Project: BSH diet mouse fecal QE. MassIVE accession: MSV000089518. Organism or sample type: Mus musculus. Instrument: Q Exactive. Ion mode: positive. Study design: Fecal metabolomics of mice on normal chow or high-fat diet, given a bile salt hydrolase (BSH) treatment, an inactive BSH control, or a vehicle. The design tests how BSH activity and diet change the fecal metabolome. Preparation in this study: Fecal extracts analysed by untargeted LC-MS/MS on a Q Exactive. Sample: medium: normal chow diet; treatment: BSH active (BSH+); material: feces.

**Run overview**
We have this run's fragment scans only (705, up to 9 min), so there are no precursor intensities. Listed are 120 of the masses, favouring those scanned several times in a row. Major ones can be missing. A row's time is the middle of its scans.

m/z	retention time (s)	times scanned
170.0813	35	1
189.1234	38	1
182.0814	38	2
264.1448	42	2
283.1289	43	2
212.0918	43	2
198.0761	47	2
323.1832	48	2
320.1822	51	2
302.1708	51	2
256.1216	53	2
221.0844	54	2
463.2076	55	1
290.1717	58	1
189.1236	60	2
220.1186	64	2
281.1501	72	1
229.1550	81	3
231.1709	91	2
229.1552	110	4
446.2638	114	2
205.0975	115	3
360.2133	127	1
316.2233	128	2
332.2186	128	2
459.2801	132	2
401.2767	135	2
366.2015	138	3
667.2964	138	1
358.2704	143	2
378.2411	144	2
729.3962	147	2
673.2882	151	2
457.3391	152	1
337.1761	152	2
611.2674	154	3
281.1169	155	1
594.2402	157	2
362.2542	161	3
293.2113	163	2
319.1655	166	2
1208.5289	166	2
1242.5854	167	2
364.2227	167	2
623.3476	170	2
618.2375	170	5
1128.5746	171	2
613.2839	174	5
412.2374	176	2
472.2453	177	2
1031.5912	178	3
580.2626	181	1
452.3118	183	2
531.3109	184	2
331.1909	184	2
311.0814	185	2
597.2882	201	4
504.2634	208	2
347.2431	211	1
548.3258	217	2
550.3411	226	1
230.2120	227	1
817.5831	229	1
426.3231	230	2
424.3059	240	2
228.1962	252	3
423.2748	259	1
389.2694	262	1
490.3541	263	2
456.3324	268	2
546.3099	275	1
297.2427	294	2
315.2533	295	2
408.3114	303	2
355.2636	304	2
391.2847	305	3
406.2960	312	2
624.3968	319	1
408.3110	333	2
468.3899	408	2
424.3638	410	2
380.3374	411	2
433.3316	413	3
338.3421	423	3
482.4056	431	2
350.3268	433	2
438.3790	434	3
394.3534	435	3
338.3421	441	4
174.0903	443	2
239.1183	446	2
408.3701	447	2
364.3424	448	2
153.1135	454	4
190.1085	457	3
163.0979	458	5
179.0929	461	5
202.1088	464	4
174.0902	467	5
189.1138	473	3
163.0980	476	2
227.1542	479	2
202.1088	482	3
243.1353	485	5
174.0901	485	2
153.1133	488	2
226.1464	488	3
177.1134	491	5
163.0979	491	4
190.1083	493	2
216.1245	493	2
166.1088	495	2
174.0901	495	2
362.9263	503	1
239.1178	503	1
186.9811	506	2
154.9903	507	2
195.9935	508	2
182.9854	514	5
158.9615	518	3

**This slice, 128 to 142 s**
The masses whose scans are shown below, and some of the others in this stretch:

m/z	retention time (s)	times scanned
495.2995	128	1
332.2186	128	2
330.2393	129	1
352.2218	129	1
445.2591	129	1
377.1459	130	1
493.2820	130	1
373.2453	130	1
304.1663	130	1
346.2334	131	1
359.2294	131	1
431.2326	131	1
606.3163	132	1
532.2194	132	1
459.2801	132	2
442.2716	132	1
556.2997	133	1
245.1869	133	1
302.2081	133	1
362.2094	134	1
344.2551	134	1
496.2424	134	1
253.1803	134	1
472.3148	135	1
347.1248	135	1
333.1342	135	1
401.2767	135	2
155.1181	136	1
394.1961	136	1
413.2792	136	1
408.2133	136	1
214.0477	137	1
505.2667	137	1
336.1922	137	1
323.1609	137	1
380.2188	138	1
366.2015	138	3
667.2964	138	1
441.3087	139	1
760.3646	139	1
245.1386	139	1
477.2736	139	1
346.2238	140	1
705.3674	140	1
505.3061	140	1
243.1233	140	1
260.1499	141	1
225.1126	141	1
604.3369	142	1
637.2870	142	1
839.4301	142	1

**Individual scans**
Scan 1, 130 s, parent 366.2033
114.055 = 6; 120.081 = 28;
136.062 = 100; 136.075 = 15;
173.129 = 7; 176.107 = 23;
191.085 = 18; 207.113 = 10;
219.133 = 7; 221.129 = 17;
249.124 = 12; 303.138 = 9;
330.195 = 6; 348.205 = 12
Small ions: 173.129 C8H17N2O2+, 136.062 C5H6N5+, 120.081 C8H10N+, 114.055 C5H8NO2+. No formula scored well. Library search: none.

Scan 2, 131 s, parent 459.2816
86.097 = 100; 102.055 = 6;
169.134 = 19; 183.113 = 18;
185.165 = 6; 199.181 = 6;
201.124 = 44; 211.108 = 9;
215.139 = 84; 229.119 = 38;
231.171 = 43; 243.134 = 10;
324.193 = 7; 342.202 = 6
Assigned ions: 215.139 C10H19N2O3+, 201.124 C9H17N2O3+, 86.097 C5H12N+. Likely formula C21H38N4O7 ([M+H]+, ion C21H39N4O7+).
Structure candidates for C21H38N4O7 [M+H]+, most likely first:
CC(C)CC(NC(=O)C(NC(=O)C(N)CCC(=O)O)C(C)C)C(=O)NC(C(=O)O)C(C)C (in silico) 16%
other 84%

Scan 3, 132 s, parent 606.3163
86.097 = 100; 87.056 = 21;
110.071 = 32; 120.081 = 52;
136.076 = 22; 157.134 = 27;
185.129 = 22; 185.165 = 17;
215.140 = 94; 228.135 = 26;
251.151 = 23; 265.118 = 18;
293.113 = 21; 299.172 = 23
Likely formula C29H43N5O9 ([M+H]+, ion C29H44N5O9+). This scan alone may not settle the call.
Structure candidates for C29H43N5O9 [M+H]+, most likely first:
CC(C)C(NC(=O)C1CCCN1C(=O)C(NC(=O)C(CCC(=O)O)NC(=O)C(N)Cc1ccc(O)cc1)C(C)C)C(=O)O (in silico) 15%
other 85%

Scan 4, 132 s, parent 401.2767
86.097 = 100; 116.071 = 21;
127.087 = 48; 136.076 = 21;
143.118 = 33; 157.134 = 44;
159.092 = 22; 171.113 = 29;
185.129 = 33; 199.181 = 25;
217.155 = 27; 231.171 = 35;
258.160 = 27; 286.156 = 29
Likely formula C19H36N4O5 ([M+H]+, ion C19H37N4O5+). This scan alone may not settle the call.

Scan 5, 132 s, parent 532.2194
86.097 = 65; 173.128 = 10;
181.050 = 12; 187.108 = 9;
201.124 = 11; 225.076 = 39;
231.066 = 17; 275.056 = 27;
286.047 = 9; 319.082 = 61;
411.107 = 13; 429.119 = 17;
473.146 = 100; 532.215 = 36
Precursor loses C3H9N to 473.146. Small ions: 173.128 C8H17N2O2+, 86.097 C5H12N+. No formula scored well. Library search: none.

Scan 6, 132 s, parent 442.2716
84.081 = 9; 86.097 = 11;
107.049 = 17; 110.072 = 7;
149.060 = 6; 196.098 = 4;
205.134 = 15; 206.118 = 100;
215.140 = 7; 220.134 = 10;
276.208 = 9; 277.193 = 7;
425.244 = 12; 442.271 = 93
Likely formula C25H35N3O4 ([M+H]+, ion C25H36N3O4+).
Structure candidates for C25H35N3O4 [M+H]+, most likely first:
NCCCCN(CCCNC(=O)CCc1ccc(O)cc1)C(=O)CCc1ccc(O)cc1 (in silico) 16%
O=C(CCc1ccc(O)cc1)NCCCCNCCCNC(=O)CCc1ccc(O)cc1 (in silico) 6%
other 78%

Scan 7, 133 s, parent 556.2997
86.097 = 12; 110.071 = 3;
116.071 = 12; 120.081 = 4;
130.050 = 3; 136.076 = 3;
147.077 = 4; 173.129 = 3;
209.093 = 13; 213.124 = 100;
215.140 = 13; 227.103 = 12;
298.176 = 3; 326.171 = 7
Fragment formulas: 215.140 C10H19N2O3+, 213.124 C10H17N2O3+, 209.093 C10H13N2O3+. Likely formula C25H41N5O9 ([M+H]+, ion C25H42N5O9+).

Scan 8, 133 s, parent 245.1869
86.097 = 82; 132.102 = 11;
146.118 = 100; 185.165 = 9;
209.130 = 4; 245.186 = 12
Likely formula C12H24N2O3 ([M+H]+, ion C12H25N2O3+).
Structure candidates for C12H24N2O3 [M+H]+, most likely first:
COC(=O)C(CC(C)C)NC(=O)C(N)C(C)C 12%
other 88%

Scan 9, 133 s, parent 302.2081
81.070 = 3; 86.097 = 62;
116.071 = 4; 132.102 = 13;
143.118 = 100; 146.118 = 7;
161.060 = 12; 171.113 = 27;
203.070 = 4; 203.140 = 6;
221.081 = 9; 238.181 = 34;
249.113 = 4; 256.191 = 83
Assigned product ions: 171.113 C8H15N2O2+, 143.118 C7H15N2O+, 86.097 C5H12N+. Likely formula C14H27N3O4 ([M+H]+, ion C14H28N3O4+).

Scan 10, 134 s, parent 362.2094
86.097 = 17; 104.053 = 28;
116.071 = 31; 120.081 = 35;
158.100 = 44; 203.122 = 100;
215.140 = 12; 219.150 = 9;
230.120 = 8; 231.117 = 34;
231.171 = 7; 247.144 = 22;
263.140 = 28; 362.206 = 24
Best ion formula, uncertain: C19H28N3O4+. This scan alone may not settle the call.

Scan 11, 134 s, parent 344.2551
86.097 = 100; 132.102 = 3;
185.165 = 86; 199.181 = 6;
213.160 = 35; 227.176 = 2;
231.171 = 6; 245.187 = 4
Tentatively Val-Leu-Ile, CCC(C)C(NC(=O)C(CC(C)C)NC(=O)C(N)C(C)C)C(=O)O or a related isomer (C17H33N3O4, [M+H]+). Likely class: Polypeptides.

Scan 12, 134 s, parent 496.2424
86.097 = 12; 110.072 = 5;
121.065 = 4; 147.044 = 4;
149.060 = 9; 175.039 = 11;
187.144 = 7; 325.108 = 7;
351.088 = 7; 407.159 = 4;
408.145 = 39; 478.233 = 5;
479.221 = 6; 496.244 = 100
Precursor loses H2O to 478.233. Likely formula C27H33N3O6 ([M+H]+, ion C27H34N3O6+). This scan alone may not settle the call.
Structure candidates for C27H33N3O6 [M+H]+, most likely first:
COc1ccc2cc1Oc1cc(cc(OC)c1O)C=CC(=O)NCCCCNCCCNC(=O)C=C2 6%
COc1cc2ccc1Oc1cc(cc(OC)c1O)C=CC(=O)NCCCCNCCCNC(=O)C=C2 (in silico) 4%
COc1c2ccc(c1OC)Oc1cc(ccc1O)C=CC(=O)NCCCNCCCCNC(=O)C=C2 3%
other 87%

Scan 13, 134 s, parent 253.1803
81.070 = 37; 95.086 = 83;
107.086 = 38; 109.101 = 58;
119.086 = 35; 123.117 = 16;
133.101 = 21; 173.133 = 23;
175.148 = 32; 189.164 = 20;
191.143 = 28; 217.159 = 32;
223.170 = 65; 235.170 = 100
Likely formula C15H24O3 ([M+H]+, ion C15H25O3+).

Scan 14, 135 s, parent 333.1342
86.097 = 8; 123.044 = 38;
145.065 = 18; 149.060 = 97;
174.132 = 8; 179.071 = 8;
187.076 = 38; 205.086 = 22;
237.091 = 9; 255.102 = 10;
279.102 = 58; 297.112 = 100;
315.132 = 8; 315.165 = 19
Assigned product ions: 297.112 C18H17O4+, 279.102 C18H15O3+, 149.060 C9H9O2+, 123.044 C7H7O2+. Composition C18H21O6+; not identified further.

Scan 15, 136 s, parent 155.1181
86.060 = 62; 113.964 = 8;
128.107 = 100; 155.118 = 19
Likely formula C8H14N2O ([M+H]+, ion C8H15N2O+).
Structure candidates for C8H14N2O [M+H]+, most likely first:
4-propan-2-ylmorpholine-3-carbonitrile, CC(C)N1CCOCC1C#N 14%
2-methyl-2-morpholin-4-ylpropanenitrile, CC(C)(C#N)N1CCOCC1 3%
other 83%

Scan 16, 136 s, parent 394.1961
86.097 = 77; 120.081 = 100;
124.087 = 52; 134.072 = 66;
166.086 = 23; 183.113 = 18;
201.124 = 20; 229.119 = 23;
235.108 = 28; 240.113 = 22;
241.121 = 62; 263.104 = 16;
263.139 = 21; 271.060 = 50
Small ions: 134.072 C7H8N3+, 124.087 C6H10N3+, 120.081 C8H10N+, 86.097 C5H12N+. No formula scored well. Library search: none.

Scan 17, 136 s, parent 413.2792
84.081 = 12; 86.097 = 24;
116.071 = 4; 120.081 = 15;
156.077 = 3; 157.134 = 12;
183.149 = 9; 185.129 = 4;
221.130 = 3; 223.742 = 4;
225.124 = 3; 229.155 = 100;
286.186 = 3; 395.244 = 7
Small ions: 157.134 C8H17N2O+, 120.081 C8H10N+, 86.097 C5H12N+, 84.081 C5H10N+. Formula candidates: C25H37N2O3+ 0.26. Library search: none.

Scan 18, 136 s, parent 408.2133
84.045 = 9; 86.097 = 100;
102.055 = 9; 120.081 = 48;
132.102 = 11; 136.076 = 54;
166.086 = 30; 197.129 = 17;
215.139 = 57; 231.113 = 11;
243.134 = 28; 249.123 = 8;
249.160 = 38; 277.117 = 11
Likely formula C20H29N3O6 ([M+H]+, ion C20H30N3O6+).
Structure candidates for C20H29N3O6 [M+H]+, most likely first:
Glu-Leu-Phe, CC(C)CC(NC(=O)C(N)CCC(=O)O)C(=O)NC(Cc1ccccc1)C(=O)O 8%
Glu-Ile-Phe, CCC(C)C(NC(=O)C(N)CCC(=O)O)C(=O)NC(Cc1ccccc1)C(=O)O 3%
other 89%

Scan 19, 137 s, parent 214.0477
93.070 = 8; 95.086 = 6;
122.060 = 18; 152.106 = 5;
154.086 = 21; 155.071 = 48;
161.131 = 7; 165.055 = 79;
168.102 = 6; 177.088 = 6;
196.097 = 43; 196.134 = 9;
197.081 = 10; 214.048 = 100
Small ions: 122.060 C7H8NO+. No formula scored well. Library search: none.

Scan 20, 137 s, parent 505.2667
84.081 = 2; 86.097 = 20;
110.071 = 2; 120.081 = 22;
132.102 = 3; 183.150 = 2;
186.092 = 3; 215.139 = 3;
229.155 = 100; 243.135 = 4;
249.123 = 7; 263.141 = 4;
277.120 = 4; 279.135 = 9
Likely formula C25H36N4O7 ([M+H]+, ion C25H37N4O7+).

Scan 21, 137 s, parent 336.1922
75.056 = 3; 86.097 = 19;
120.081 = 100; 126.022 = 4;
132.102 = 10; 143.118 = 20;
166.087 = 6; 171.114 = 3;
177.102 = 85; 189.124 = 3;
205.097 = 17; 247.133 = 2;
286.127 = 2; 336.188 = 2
Tentatively Gly-Leu-Phe, CC(C)CC(NC(=O)CN)C(=O)NC(Cc1ccccc1)C(=O)O or a related isomer (C17H25N3O4, [M+H]+).
Structure candidates for C17H25N3O4 [M+H]+, most likely first:
Gly-Leu-Phe, CC(C)CC(NC(=O)CN)C(=O)NC(Cc1ccccc1)C(=O)O 29%
Gly-Phe-Leu, CC(C)CC(NC(=O)C(Cc1ccccc1)NC(=O)CN)C(=O)O 5%
Gly-Phe-Ile, CCC(C)C(NC(=O)C(Cc1ccccc1)NC(=O)CN)C(=O)O 5%
Gly-Ile-Phe, CCC(C)C(NC(=O)CN)C(=O)NC(Cc1ccccc1)C(=O)O 5%
other 56%

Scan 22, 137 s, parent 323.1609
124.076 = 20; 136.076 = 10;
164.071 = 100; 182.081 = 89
Assigned ions: 182.081 C9H12NO3+, 164.071 C9H10NO2+. Best ion formula, uncertain: C16H23N2O5+.

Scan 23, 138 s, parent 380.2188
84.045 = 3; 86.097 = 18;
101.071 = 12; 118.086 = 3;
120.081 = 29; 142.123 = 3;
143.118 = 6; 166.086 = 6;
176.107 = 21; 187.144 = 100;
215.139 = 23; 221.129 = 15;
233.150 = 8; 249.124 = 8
Likely formula C19H29N3O5 ([M+H]+, ion C19H30N3O5+).
Structure candidates for C19H29N3O5 [M+H]+, most likely first:
Thr-Phe-Ile, CCC(C)C(NC(=O)C(Cc1ccccc1)NC(=O)C(N)C(C)O)C(=O)O 16%
Thr-Phe-Leu, CC(C)CC(NC(=O)C(Cc1ccccc1)NC(=O)C(N)C(C)O)C(=O)O 5%
other 79%

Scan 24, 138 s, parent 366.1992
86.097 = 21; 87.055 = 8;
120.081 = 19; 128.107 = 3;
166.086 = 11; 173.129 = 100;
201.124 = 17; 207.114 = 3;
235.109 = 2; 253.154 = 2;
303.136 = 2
Small ions: 173.129 C8H17N2O2+, 120.081 C8H10N+, 87.055 C3H7N2O+, 86.097 C5H12N+. No formula scored well. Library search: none.

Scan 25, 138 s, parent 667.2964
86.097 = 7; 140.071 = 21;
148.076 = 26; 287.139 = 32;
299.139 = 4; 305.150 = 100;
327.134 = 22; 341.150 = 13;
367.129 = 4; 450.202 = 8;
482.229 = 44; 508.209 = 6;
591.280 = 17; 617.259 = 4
Likely formula C34H42N4O10 ([M+H]+, ion C34H43N4O10+).
Structure candidates for C34H42N4O10 [M+H]+, most likely first:
COC(=O)C1C(=O)c2c([nH]c(CC3NC(=O)C(C)=C3CCO)c2C)C1c1[nH]c(CC2NC(=O)C(C(O)CO)=C2C)c(C)c1CCC(=O)O (in silico) 7%
Cc1c(C=O)[nH]c(Cc2[nH]c3c(c2C)C(=O)C(C(=O)O)C3c2[nH]c(CC3NC(=O)C(C(O)CO)C3C)c(C)c2CCC(=O)O)c1CCO (in silico) 3%
other 90%

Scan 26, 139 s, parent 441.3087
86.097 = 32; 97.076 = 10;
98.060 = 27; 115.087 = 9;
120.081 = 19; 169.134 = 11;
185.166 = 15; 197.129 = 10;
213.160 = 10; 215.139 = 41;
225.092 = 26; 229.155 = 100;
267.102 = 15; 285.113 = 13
Assigned product ions: 229.155 C11H21N2O3+, 225.092 C15H13O2+, 215.139 C10H19N2O3+, 120.081 C8H10N+, 98.060 C5H8NO+, 86.097 C5H12N+. Best ion formula, uncertain: C22H41N4O5+.

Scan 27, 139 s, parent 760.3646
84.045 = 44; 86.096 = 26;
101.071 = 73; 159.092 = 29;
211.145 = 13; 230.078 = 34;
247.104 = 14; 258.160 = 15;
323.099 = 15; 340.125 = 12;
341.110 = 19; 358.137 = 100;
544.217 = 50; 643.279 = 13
Likely formula C34H49N9O11 ([M+H]+, ion C34H50N9O11+).
Structure candidates for C34H49N9O11 [M+H]+, most likely first:
CC(C)C(NC(=O)C(NC(=O)C(Cc1c[nH]c2ccccc12)NC(=O)C(CCC(N)=O)NC(=O)C(CC(=O)O)NC(=O)C(N)CC(N)=O)C(C)C)C(=O)O (in silico) 20%
other 80%

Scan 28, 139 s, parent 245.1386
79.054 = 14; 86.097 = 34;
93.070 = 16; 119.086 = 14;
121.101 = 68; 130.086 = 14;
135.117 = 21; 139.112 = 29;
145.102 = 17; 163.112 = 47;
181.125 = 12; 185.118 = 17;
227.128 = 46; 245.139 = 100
Precursor loses H2O to 227.128, C2H4O2 to 185.118. Small ions: 139.112 C9H15O+, 135.117 C10H15+, 121.101 C9H13+, 93.070 C7H9+, 86.097 C5H12N+. No formula scored well. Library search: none.

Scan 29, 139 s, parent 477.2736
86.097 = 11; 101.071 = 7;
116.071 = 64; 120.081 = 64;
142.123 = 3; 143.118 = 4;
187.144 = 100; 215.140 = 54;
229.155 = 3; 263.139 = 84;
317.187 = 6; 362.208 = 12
Likely formula C24H36N4O6 ([M+H]+, ion C24H37N4O6+). Likely class: Polypeptides.
Structure candidates for C24H36N4O6 [M+H]+, most likely first:
CCC(C)C(NC(=O)C(N)C(C)O)C(=O)NC(Cc1ccccc1)C(=O)N1CCCC1C(=O)O (in silico) 13%
CC(C)CC(NC(=O)C(N)C(C)O)C(=O)NC(Cc1ccccc1)C(=O)N1CCCC1C(=O)O (in silico) 8%
other 79%

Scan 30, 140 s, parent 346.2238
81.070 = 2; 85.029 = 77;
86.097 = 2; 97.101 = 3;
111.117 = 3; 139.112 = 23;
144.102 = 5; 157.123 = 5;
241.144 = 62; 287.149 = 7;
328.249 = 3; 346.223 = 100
Peaks explained: 287.149 C14H23O6+, 241.144 C13H21O4+, 139.112 C9H15O+, 85.029 C4H5O2+. Fragments are those of a acylcarnitine. Mass fits CAR 10:1;O2, C17H31NO6, as [M+H]+.

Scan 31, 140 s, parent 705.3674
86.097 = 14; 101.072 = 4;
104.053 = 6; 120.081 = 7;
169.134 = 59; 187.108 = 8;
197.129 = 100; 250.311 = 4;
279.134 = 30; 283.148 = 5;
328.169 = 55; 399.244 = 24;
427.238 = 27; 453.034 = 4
Peaks explained: 197.129 C10H17N2O2+, 169.134 C9H17N2O+. Likely formula C34H52N6O8S ([M+H]+, ion C34H53N6O8S+). Likely class: Polypeptides.
Structure candidates for C34H52N6O8S [M+H]+, most likely first:
CSCCC(NC(=O)C(NC(=O)C1CCCN1)C(C)C)C(=O)NC(C(=O)N1CCCC1C(=O)NC(Cc1ccc(O)cc1)C(=O)O)C(C)C (in silico) 11%
other 89%

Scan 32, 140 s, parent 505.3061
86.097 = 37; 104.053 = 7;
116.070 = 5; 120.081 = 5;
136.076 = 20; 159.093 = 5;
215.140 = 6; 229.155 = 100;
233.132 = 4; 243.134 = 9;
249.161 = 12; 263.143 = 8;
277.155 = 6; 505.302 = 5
Small ions: 159.093 C10H11N2+, 136.076 C8H10NO+, 86.097 C5H12N+. Formula candidates: C31H41N2O4+ 0.39. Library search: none.

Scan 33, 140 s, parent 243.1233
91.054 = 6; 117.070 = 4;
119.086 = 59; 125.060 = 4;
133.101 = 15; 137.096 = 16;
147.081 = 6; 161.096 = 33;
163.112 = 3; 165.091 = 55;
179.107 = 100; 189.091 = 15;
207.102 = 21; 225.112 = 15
Assigned product ions: 179.107 C11H15O2+, 165.091 C10H13O2+, 161.096 C11H13O+, 119.086 C9H11+. Composition C12H19O5+; not identified further.

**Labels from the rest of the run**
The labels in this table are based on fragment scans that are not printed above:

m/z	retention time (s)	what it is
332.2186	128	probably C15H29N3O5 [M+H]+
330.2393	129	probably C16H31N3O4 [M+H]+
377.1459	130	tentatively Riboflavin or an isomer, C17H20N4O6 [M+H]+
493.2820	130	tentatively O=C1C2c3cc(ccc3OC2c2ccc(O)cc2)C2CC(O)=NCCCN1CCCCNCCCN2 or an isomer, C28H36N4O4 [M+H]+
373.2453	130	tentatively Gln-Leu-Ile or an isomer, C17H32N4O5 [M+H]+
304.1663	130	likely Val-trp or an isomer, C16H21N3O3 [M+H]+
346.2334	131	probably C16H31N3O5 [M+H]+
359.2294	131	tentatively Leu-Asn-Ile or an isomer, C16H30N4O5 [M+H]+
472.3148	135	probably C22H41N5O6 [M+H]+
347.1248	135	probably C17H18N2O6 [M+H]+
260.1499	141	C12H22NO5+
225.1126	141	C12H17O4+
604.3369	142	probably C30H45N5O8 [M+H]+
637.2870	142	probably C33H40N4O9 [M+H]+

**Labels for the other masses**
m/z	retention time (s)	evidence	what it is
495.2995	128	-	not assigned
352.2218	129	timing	probably [M+Na]+ of the molecule that gives 330.2393 (C16H31N3O4)
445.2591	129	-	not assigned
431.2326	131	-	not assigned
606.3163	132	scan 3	probably C29H43N5O9 [M+H]+
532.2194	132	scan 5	not assigned
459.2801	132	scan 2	probably C21H38N4O7 [M+H]+
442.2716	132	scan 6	probably C25H35N3O4 [M+H]+
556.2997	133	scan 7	probably C25H41N5O9 [M+H]+
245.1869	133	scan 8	probably C12H24N2O3 [M+H]+
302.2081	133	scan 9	probably C14H27N3O4 [M+H]+
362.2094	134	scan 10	tentatively C19H28N3O4+
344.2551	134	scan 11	tentatively Val-Leu-Ile or an isomer, C17H33N3O4 [M+H]+
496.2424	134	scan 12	probably C27H33N3O6 [M+H]+
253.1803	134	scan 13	probably C15H24O3 [M+H]+
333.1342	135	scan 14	C18H21O6+
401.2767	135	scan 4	probably C19H36N4O5 [M+H]+
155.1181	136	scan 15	probably C8H14N2O [M+H]+
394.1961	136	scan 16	not assigned
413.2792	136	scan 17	not assigned
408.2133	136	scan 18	probably C20H29N3O6 [M+H]+
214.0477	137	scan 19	not assigned
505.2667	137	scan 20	probably C25H36N4O7 [M+H]+
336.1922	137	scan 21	tentatively Gly-Leu-Phe or an isomer, C17H25N3O4 [M+H]+
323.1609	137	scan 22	tentatively C16H23N2O5+
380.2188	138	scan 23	probably C19H29N3O5 [M+H]+
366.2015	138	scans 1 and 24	not assigned
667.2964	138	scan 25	probably C34H42N4O10 [M+H]+
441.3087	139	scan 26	tentatively C22H41N4O5+
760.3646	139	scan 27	probably C34H49N9O11 [M+H]+
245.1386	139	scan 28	not assigned
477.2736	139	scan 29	probably C24H36N4O6 [M+H]+
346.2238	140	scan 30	CAR 10:1;O2, C17H31NO6 [M+H]+
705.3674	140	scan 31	probably C34H52N6O8S [M+H]+
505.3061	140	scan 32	not assigned
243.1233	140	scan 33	C12H19O5+
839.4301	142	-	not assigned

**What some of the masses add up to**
- At 129 s, 2 masses probably come from one molecule, C16H31N3O4: 330.2393 [M+H]+ and 352.2218 [M+Na]+.